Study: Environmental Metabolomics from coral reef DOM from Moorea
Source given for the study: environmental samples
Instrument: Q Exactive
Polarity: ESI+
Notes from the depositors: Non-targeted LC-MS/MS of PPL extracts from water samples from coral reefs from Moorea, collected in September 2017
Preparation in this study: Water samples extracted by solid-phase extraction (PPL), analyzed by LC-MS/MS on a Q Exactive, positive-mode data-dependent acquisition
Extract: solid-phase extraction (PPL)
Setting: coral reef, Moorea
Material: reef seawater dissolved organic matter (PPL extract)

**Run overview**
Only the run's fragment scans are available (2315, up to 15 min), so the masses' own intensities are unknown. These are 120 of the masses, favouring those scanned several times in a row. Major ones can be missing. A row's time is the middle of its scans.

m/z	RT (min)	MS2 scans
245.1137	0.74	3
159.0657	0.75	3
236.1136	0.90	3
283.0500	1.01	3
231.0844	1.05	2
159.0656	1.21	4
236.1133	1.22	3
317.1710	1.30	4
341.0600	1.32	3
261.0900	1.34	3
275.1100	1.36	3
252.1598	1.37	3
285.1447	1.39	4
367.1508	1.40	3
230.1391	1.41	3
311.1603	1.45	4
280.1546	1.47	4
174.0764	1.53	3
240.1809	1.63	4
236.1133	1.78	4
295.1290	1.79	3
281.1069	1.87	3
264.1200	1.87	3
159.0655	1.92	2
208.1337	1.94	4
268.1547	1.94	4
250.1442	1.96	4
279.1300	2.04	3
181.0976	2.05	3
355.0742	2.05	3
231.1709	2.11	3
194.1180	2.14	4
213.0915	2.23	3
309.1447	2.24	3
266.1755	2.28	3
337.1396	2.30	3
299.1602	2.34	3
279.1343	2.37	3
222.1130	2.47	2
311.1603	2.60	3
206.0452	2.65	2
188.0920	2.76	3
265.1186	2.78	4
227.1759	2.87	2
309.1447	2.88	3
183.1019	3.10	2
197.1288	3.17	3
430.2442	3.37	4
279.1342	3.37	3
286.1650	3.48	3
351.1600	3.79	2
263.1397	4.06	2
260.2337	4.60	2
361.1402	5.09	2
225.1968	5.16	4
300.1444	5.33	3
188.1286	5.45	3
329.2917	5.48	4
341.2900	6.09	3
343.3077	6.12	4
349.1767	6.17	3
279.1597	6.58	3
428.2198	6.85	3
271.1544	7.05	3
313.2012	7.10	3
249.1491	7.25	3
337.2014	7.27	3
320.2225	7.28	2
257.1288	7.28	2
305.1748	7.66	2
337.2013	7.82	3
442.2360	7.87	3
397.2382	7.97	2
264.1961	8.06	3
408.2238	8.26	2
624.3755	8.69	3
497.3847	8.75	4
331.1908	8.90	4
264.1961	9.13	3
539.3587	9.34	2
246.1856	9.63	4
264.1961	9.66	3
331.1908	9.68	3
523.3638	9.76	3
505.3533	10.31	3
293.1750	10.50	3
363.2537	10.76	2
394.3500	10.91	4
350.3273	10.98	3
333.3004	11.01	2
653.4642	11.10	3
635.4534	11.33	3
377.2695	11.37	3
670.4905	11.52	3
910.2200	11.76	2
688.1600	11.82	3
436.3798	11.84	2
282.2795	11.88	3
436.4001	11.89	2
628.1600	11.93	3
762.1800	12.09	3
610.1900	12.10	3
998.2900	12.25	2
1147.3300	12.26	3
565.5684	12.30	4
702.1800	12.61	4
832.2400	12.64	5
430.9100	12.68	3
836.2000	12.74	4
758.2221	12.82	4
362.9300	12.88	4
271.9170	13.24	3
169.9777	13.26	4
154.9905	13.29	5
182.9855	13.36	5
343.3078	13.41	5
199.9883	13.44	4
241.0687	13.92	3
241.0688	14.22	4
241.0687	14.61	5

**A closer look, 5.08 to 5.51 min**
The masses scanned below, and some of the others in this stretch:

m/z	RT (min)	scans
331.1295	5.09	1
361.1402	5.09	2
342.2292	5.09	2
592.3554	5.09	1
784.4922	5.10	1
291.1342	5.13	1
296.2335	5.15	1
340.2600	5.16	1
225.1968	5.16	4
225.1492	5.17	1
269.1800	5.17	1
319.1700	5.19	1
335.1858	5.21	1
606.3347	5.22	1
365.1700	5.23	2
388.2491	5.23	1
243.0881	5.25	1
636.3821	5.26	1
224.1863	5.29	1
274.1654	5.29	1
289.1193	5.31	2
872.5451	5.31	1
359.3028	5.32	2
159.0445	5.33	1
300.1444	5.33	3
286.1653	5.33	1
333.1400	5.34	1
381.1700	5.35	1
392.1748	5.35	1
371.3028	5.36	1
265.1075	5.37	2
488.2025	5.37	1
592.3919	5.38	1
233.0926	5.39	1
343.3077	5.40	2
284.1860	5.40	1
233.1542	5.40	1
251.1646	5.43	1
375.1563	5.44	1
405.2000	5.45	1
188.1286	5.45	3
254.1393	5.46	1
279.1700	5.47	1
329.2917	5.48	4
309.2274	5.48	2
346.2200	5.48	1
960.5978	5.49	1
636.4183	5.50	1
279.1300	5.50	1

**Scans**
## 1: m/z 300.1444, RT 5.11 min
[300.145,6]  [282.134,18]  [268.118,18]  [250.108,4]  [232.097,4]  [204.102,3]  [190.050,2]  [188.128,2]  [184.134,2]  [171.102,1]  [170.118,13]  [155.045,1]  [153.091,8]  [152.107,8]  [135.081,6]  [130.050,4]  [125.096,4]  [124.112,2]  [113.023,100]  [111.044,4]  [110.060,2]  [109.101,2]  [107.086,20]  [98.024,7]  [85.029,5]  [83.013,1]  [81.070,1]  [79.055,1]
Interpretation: C14H22NO6+; most likely C14H21NO6 as [M+H]+. No structure assigned.
Fragment ions:
85.029: C4H5O2+
98.024: C4H4NO2+
107.086: C8H11+
113.023: C5H5O3+
135.081: C9H11O+
152.107: C9H14NO+
153.091: C9H13O2+
170.118: C9H16NO2+
268.118: C13H18NO5+ loss of CH4O
282.134: C14H20NO5+ loss of H2O
300.145: precursor

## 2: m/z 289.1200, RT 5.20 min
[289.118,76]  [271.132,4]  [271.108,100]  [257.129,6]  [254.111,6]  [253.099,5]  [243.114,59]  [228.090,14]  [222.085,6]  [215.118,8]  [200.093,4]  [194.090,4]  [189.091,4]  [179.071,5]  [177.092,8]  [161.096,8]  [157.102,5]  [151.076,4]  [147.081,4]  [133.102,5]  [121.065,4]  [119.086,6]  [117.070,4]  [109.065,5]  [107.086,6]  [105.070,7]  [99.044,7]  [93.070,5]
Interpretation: Mass differences fit CH2O2 to 243.114. Small ions: 119.086 C9H11+, 109.065 C7H9O+, 107.086 C8H11+, 105.070 C8H9+, 99.044 C5H7O2+.

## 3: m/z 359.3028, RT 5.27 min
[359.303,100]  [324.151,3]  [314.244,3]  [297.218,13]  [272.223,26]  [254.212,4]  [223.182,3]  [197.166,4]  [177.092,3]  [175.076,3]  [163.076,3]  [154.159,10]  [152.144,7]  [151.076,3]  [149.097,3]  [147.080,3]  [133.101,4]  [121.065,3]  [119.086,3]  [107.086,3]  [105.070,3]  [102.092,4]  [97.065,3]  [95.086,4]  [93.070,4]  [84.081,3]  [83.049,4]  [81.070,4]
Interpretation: Small ions: 154.159 C10H20N+, 152.144 C10H18N+, 151.076 C9H11O2+, 149.097 C10H13O+, 147.080 C10H11O+, 133.101 C10H13+, 121.065 C8H9O+, 119.086 C9H11+, 107.086 C8H11+, 105.070 C8H9+, 102.092 C5H12NO+, 97.065 C6H9O+, 95.086 C7H11+, 93.070 C7H9+, 84.081 C5H10N+, 83.049 C5H7O+, 81.070 C6H9+. Tentative formulas, best first: C18H39N4O3+ 0.08.

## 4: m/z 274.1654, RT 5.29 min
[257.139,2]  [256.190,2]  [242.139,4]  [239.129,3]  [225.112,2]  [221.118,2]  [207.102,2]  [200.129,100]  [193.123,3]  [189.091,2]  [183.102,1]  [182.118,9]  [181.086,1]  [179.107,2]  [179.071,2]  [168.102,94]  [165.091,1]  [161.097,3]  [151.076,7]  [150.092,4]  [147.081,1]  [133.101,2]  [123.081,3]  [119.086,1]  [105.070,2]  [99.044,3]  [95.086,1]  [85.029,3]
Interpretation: The ion is C13H24NO5+.
Fragment ions:
168.102: C9H14NO2+
182.118: C10H16NO2+ loss of C3H8O3
200.129: C10H18NO3+ loss of C3H6O2

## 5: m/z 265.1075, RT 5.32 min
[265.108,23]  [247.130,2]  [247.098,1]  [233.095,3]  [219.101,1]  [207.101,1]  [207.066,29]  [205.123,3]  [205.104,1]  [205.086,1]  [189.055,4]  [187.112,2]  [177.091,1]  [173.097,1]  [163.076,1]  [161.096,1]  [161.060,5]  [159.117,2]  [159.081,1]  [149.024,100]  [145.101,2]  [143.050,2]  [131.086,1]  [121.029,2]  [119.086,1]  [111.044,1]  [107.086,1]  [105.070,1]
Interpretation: The ion is C14H17O5+.
Fragment ions:
149.024: C8H5O3+
161.060: C10H9O2+
189.055: C11H9O3+ loss of C3H8O2
207.066: C11H11O4+ loss of C3H6O
265.108: precursor

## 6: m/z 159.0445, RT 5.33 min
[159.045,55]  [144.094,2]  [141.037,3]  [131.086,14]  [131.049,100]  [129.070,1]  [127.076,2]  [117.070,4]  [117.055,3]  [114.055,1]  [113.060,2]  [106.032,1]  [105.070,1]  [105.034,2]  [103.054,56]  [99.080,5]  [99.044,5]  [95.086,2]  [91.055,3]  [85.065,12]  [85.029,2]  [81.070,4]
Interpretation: The ion is C10H7O2+. May be an in-source fragment.
Fragment ions:
103.054: C8H7+ loss of C2O2
131.049: C9H7O+ loss of CO
159.045: precursor

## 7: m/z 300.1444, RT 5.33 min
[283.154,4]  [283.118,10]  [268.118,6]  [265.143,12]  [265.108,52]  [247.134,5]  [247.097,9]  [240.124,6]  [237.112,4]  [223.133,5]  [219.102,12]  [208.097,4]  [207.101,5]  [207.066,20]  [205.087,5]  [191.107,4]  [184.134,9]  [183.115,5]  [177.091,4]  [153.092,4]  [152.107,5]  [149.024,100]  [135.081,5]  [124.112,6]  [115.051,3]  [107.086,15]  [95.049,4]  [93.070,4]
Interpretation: The ion is C14H22NO6+.
Fragment ions:
107.086: C8H11+
135.081: C9H11O+
149.024: C8H5O3+
152.107: C9H14NO+
153.092: C9H13O2+
184.134: C10H18NO2+
205.087: C12H13O3+
207.066: C11H11O4+
207.101: C12H15O3+ loss of C2H7NO3
219.102: C13H15O3+
223.133: C13H19O3+ loss of CH3NO3
240.124: C12H18NO4+ loss of C2H4O2
247.097: C14H15O4+ loss of 2 H2O + NH3
265.108: C14H17O5+ loss of H2O + NH3
268.118: C13H18NO5+ loss of CH4O
283.118: C14H19O6+ loss of NH3

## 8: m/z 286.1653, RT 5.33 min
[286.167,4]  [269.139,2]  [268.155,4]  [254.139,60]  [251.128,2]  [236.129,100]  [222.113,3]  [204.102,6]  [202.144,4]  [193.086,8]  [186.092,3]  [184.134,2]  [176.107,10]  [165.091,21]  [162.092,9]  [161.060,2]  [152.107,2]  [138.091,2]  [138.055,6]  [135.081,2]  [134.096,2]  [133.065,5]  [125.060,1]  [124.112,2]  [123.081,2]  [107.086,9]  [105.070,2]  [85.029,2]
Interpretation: The ion is C14H24NO5+.
Fragment ions:
107.086: C8H11+
133.065: C9H9O+
138.055: C7H8NO2+
165.091: C10H13O2+
176.107: C11H14NO+
193.086: C11H13O3+
202.144: C10H20NO3+ loss of C4H4O2
204.102: C12H14NO2+
236.129: C13H18NO3+
254.139: C13H20NO4+ loss of CH4O
286.167: precursor

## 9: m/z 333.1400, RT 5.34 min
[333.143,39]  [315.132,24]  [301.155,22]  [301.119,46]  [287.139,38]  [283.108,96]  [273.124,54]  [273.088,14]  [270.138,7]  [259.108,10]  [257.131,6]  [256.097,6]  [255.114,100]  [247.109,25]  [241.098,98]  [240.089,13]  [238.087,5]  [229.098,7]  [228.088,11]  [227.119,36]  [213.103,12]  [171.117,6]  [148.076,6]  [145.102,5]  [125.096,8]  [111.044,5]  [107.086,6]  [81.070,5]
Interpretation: Small ions: 125.096 C8H13O+, 111.044 C6H7O2+, 107.086 C8H11+, 81.070 C6H9+.

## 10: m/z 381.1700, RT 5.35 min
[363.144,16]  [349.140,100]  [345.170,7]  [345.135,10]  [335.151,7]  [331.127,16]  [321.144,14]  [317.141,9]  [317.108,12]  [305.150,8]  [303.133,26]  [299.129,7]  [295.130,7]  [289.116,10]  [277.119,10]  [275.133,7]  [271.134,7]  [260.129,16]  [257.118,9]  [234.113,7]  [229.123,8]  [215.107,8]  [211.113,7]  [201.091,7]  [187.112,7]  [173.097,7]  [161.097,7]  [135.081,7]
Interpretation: Small ions: 135.081 C9H11O+.

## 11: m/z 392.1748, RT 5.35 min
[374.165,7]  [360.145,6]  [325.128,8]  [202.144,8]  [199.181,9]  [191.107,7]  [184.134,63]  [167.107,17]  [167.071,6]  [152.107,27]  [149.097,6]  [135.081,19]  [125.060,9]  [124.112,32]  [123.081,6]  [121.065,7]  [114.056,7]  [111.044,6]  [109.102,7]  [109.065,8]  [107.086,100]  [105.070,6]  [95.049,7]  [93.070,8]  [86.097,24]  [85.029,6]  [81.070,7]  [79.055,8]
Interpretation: Tentative formulas, best first: C17H30NO7S+ 0.58. If C17H30NO7S+: assigned ions: 374.165 C17H28NO6S+, 202.144 C10H20NO3+, 191.107 C12H15O2+, 184.134 C10H18NO2+, 167.107 C10H15O2+, 167.071 C9H11O3+, 152.107 C9H14NO+, 149.097 C10H13O+, 135.081 C9H11O+, 125.060 C7H9O2+, 124.112 C8H14N+, 123.081 C8H11O+, 121.065 C8H9O+, 114.056 C5H8NO2+, 111.044 C6H7O2+, 109.102 C8H13+, 109.065 C7H9O+, 107.086 C8H11+, 105.070 C8H9+, 95.049 C6H7O+, 93.070 C7H9+, 86.097 C5H12N+, 85.029 C4H5O2+, 81.070 C6H9+, 79.055 C6H7+.

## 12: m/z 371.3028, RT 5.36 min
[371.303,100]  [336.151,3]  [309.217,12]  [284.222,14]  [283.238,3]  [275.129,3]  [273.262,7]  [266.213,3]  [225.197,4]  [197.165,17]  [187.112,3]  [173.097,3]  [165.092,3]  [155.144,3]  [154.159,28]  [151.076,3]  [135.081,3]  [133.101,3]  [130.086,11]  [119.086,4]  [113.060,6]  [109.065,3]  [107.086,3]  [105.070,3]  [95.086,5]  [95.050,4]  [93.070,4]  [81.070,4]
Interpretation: Small ions: 165.092 C10H13O2+, 155.144 C10H19O+, 154.159 C10H20N+, 151.076 C9H11O2+, 135.081 C9H11O+, 133.101 C10H13+, 130.086 C6H12NO2+, 119.086 C9H11+, 113.060 C6H9O2+, 109.065 C7H9O+, 107.086 C8H11+, 105.070 C8H9+, 95.086 C7H11+, 95.050 C6H7O+, 93.070 C7H9+, 81.070 C6H9+. Tentative formulas, best first: C19H39N4O3+ 0.26.

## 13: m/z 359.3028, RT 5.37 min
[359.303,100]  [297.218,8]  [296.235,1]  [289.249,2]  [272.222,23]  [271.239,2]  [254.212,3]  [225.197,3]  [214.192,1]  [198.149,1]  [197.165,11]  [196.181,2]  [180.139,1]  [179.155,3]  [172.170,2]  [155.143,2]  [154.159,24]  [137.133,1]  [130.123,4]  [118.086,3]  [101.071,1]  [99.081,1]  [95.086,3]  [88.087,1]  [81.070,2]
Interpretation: Ion formula probably C18H39N4O3+. This ion alone may not settle the call.
Fragment ions:
81.070: C6H9+
95.086: C7H11+
118.086: C5H12NO2+
130.123: C7H16NO+
154.159: C10H20N+
155.143: C10H19O+
172.170: C10H22NO+
179.155: C11H19N2+
180.139: C11H18NO+
196.181: C11H22N3+
197.165: C11H21N2O+
225.197: C13H25N2O+
254.212: C15H28NO2+
271.239: C15H31N2O2+ loss of C3H8N2O
272.222: C15H30NO3+ loss of C3H9N3
289.249: C15H33N2O3+ loss of C3H6N2
359.303: precursor

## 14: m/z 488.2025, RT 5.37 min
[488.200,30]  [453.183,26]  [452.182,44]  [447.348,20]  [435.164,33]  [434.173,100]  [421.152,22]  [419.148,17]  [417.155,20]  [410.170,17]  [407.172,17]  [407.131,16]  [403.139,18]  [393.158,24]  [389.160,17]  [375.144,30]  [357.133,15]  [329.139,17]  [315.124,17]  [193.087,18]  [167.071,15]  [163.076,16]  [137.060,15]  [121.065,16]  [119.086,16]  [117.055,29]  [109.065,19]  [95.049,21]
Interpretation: Mass differences fit 2 H2O to 452.182. Small ions: 167.071 C9H11O3+, 137.060 C8H9O2+, 121.065 C8H9O+, 119.086 C9H11+, 117.055 C5H9O3+, 109.065 C7H9O+, 95.049 C6H7O+.

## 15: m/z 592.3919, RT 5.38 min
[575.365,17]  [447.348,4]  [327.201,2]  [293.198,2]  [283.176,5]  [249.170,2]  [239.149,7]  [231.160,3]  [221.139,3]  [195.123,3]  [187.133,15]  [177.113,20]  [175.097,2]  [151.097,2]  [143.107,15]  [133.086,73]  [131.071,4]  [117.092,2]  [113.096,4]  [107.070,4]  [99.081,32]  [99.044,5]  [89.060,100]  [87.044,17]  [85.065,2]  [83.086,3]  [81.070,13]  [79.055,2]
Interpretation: C26H58NO13+; most likely C26H54O13 as [M+NH4]+. No structure assigned. Class: Organooxygen compounds.
Fragment ions:
81.070: C6H9+
87.044: C4H7O2+
89.060: C4H9O2+
99.044: C5H7O2+
99.081: C6H11O+
131.071: C6H11O3+
133.086: C6H13O3+
143.107: C8H15O2+
177.113: C8H17O4+
187.133: C10H19O3+
239.149: C10H23O6+
283.176: C12H27O7+
575.365: C26H55O13+ loss of NH3

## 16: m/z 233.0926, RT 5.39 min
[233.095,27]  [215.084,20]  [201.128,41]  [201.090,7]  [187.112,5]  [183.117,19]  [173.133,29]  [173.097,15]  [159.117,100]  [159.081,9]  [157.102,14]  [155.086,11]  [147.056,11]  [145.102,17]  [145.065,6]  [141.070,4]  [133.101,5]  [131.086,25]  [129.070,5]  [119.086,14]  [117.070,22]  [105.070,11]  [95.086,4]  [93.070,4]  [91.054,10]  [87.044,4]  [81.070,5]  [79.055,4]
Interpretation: Ion formula probably C12H13N2O3+. A better scan would help confirm this.

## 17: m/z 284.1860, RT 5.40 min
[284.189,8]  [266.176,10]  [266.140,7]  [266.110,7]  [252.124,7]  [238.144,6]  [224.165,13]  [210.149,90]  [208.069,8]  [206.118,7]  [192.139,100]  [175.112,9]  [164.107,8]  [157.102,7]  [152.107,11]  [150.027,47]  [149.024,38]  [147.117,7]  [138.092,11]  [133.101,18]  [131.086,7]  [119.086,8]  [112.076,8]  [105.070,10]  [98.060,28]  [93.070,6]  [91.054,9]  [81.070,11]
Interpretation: The ion is C15H26NO4+.
Fragment ions:
81.070: C6H9+
91.054: C7H7+
93.070: C7H9+
98.060: C5H8NO+
105.070: C8H9+
112.076: C6H10NO+
119.086: C9H11+
131.086: C10H11+
133.101: C10H13+
138.092: C8H12NO+
147.117: C11H15+
149.024: C8H5O3+
152.107: C9H14NO+
157.102: C12H13+
164.107: C10H14NO+
175.112: C12H15O+
192.139: C12H18NO+ loss of C3H8O3
206.118: C12H16NO2+
210.149: C12H20NO2+ loss of C3H6O2
224.165: C13H22NO2+ loss of C2H4O2
238.144: C13H20NO3+ loss of C2H6O
266.176: C15H24NO3+ loss of H2O
284.189: precursor

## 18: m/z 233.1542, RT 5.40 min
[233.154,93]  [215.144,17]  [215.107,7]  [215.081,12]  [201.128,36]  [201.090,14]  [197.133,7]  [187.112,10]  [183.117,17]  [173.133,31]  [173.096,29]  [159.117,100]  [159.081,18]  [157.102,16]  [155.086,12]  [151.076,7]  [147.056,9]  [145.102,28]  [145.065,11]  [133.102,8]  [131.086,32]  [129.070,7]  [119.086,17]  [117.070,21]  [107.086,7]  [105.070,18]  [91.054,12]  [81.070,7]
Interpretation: The ion is C15H21O2+.
Fragment ions:
81.070: C6H9+
91.054: C7H7+
105.070: C8H9+
107.086: C8H11+
117.070: C9H9+
119.086: C9H11+
129.070: C10H9+
131.086: C10H11+
133.102: C10H13+
145.065: C10H9O+ loss of C5H12O
145.102: C11H13+ loss of C4H8O2
151.076: C9H11O2+ loss of C6H10
155.086: C12H11+
157.102: C12H13+ loss of C3H8O2
159.081: C11H11O+ loss of C4H10O
159.117: C12H15+ loss of C3H6O2
173.096: C12H13O+ loss of C3H8O
173.133: C13H17+ loss of C2H4O2
183.117: C14H15+
187.112: C13H15O+ loss of C2H6O
197.133: C15H17+ loss of 2 H2O
201.128: C14H17O+ loss of CH4O
215.144: C15H19O+ loss of H2O
233.154: precursor

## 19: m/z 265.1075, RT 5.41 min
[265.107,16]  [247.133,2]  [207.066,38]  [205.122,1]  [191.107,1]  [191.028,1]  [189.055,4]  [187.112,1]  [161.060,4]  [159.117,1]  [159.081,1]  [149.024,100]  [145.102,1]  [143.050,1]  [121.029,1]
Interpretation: The ion is C14H17O5+.
Fragment ions:
149.024: C8H5O3+
207.066: C11H11O4+ loss of C3H6O
265.107: precursor

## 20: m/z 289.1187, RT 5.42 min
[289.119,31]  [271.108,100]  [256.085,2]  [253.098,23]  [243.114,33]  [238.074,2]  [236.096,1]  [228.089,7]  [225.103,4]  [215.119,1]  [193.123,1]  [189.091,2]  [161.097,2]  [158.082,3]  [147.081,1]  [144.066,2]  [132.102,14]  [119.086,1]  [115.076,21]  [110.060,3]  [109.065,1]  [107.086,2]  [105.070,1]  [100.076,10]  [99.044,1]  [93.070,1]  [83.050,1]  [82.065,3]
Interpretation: C15H17N2O4+; most likely C15H16N2O4 as [M+H]+. No structure assigned.
Fragment ions:
100.076: C5H10NO+
115.076: C6H11O2+
243.114: C14H15N2O2+ loss of CH2O2
253.098: C15H13N2O2+ loss of 2 H2O
271.108: C15H15N2O3+ loss of H2O
289.119: precursor
Ranked candidates for C15H16N2O4 [M+H]+:
Apaziquone, Cn1c(C=CCO)c(CO)c2c1C(=O)C=C(N1CC1)C2=O (0.49)
1-(4,8-dimethoxy-9H-pyrido[3,4-b]indol-1-yl)ethane-1,2-diol, COc1cccc2c1[nH]c1c(C(O)CO)ncc(OC)c12 (0.12)
Cn1c(C=CCO)c(CO)c2c1C(=O)C=C(C1CN1)C2=O (0.06)
COC1=C(C)C(=O)c2c(c(CO)c3n2CC2C3N2C)C1=O (0.05)
other (0.28)

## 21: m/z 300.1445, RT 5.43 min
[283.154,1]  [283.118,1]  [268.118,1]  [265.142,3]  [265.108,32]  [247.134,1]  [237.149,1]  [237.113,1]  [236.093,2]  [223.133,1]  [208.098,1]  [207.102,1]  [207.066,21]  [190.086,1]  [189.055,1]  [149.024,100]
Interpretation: The ion is C14H22NO6+. Class: Benzene and substituted derivatives.
Fragment ions:
149.024: C8H5O3+
207.066: C11H11O4+
265.108: C14H17O5+ loss of H2O + NH3

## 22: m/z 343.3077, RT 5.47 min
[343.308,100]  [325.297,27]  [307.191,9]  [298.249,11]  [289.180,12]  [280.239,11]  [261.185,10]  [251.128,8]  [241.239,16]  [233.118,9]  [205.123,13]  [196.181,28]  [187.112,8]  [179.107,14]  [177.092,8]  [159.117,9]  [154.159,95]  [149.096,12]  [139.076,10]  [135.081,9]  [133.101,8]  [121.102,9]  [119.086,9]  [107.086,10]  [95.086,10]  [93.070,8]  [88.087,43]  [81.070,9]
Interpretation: Mass differences fit H2O to 325.297, C2H7N to 298.249. Tentative formulas, best first: C18H39N4O2+ 0.80. Top candidate: [M+H]+ of C18H38N4O2. If C18H39N4O2+: assigned product ions: 325.297 C18H37N4O+, 298.249 C16H32N3O2+, 280.239 C16H30N3O+, 241.239 C13H29N4+, 196.181 C11H22N3+, 187.112 C13H15O+, 179.107 C11H15O2+, 177.092 C11H13O2+, 159.117 C12H15+, 154.159 C10H20N+, 149.096 C10H13O+, 139.076 C8H11O2+, 135.081 C9H11O+, 133.101 C10H13+, 121.102 C9H13+, 119.086 C9H11+, 107.086 C8H11+, 95.086 C7H11+, 93.070 C7H9+, 88.087 C3H10N3+, 81.070 C6H9+.

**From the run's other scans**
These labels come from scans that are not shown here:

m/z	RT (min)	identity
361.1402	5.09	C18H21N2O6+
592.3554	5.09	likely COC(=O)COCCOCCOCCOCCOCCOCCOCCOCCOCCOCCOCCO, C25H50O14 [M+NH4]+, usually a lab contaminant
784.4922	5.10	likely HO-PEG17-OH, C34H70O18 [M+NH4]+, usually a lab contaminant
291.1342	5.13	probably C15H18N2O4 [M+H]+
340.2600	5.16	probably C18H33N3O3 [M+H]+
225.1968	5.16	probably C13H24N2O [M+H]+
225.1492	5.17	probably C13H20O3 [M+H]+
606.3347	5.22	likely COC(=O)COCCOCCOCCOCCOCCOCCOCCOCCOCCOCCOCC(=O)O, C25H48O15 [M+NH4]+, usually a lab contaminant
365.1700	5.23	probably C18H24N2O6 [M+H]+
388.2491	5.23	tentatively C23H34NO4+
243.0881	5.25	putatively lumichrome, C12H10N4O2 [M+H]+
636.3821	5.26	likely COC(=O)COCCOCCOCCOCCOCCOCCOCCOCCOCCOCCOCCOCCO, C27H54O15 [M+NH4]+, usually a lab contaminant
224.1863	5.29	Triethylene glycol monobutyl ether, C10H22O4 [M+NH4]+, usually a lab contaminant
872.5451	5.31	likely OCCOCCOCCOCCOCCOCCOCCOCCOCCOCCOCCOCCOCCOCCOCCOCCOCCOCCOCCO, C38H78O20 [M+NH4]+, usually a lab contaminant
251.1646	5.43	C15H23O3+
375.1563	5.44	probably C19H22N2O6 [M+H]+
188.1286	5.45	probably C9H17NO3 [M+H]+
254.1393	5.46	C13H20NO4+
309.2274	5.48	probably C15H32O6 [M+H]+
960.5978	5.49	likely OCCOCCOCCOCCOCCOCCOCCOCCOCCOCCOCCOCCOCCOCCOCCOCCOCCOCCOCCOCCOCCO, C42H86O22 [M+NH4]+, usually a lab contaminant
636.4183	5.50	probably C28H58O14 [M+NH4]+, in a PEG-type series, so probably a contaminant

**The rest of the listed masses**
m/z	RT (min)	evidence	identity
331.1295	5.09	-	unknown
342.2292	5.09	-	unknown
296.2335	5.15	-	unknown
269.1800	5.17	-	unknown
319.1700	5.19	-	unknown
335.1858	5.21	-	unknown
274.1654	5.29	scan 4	C13H24NO5+
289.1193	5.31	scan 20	probably C15H16N2O4 [M+H]+
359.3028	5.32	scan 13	tentatively C18H39N4O3+
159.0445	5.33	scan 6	probably C10H7O2+
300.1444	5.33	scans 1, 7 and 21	probably C14H21NO6 [M+H]+
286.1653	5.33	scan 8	C14H24NO5+
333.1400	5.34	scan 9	unknown
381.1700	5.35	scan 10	unknown
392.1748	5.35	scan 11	unknown
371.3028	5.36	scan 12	unknown
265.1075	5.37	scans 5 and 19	C14H17O5+
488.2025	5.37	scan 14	unknown
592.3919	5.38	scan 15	probably C26H54O13 [M+NH4]+, in a PEG-type series, so probably a contaminant
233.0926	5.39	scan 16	tentatively C12H13N2O3+
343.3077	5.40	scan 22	unknown
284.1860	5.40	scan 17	C15H26NO4+
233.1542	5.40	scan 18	C15H21O2+
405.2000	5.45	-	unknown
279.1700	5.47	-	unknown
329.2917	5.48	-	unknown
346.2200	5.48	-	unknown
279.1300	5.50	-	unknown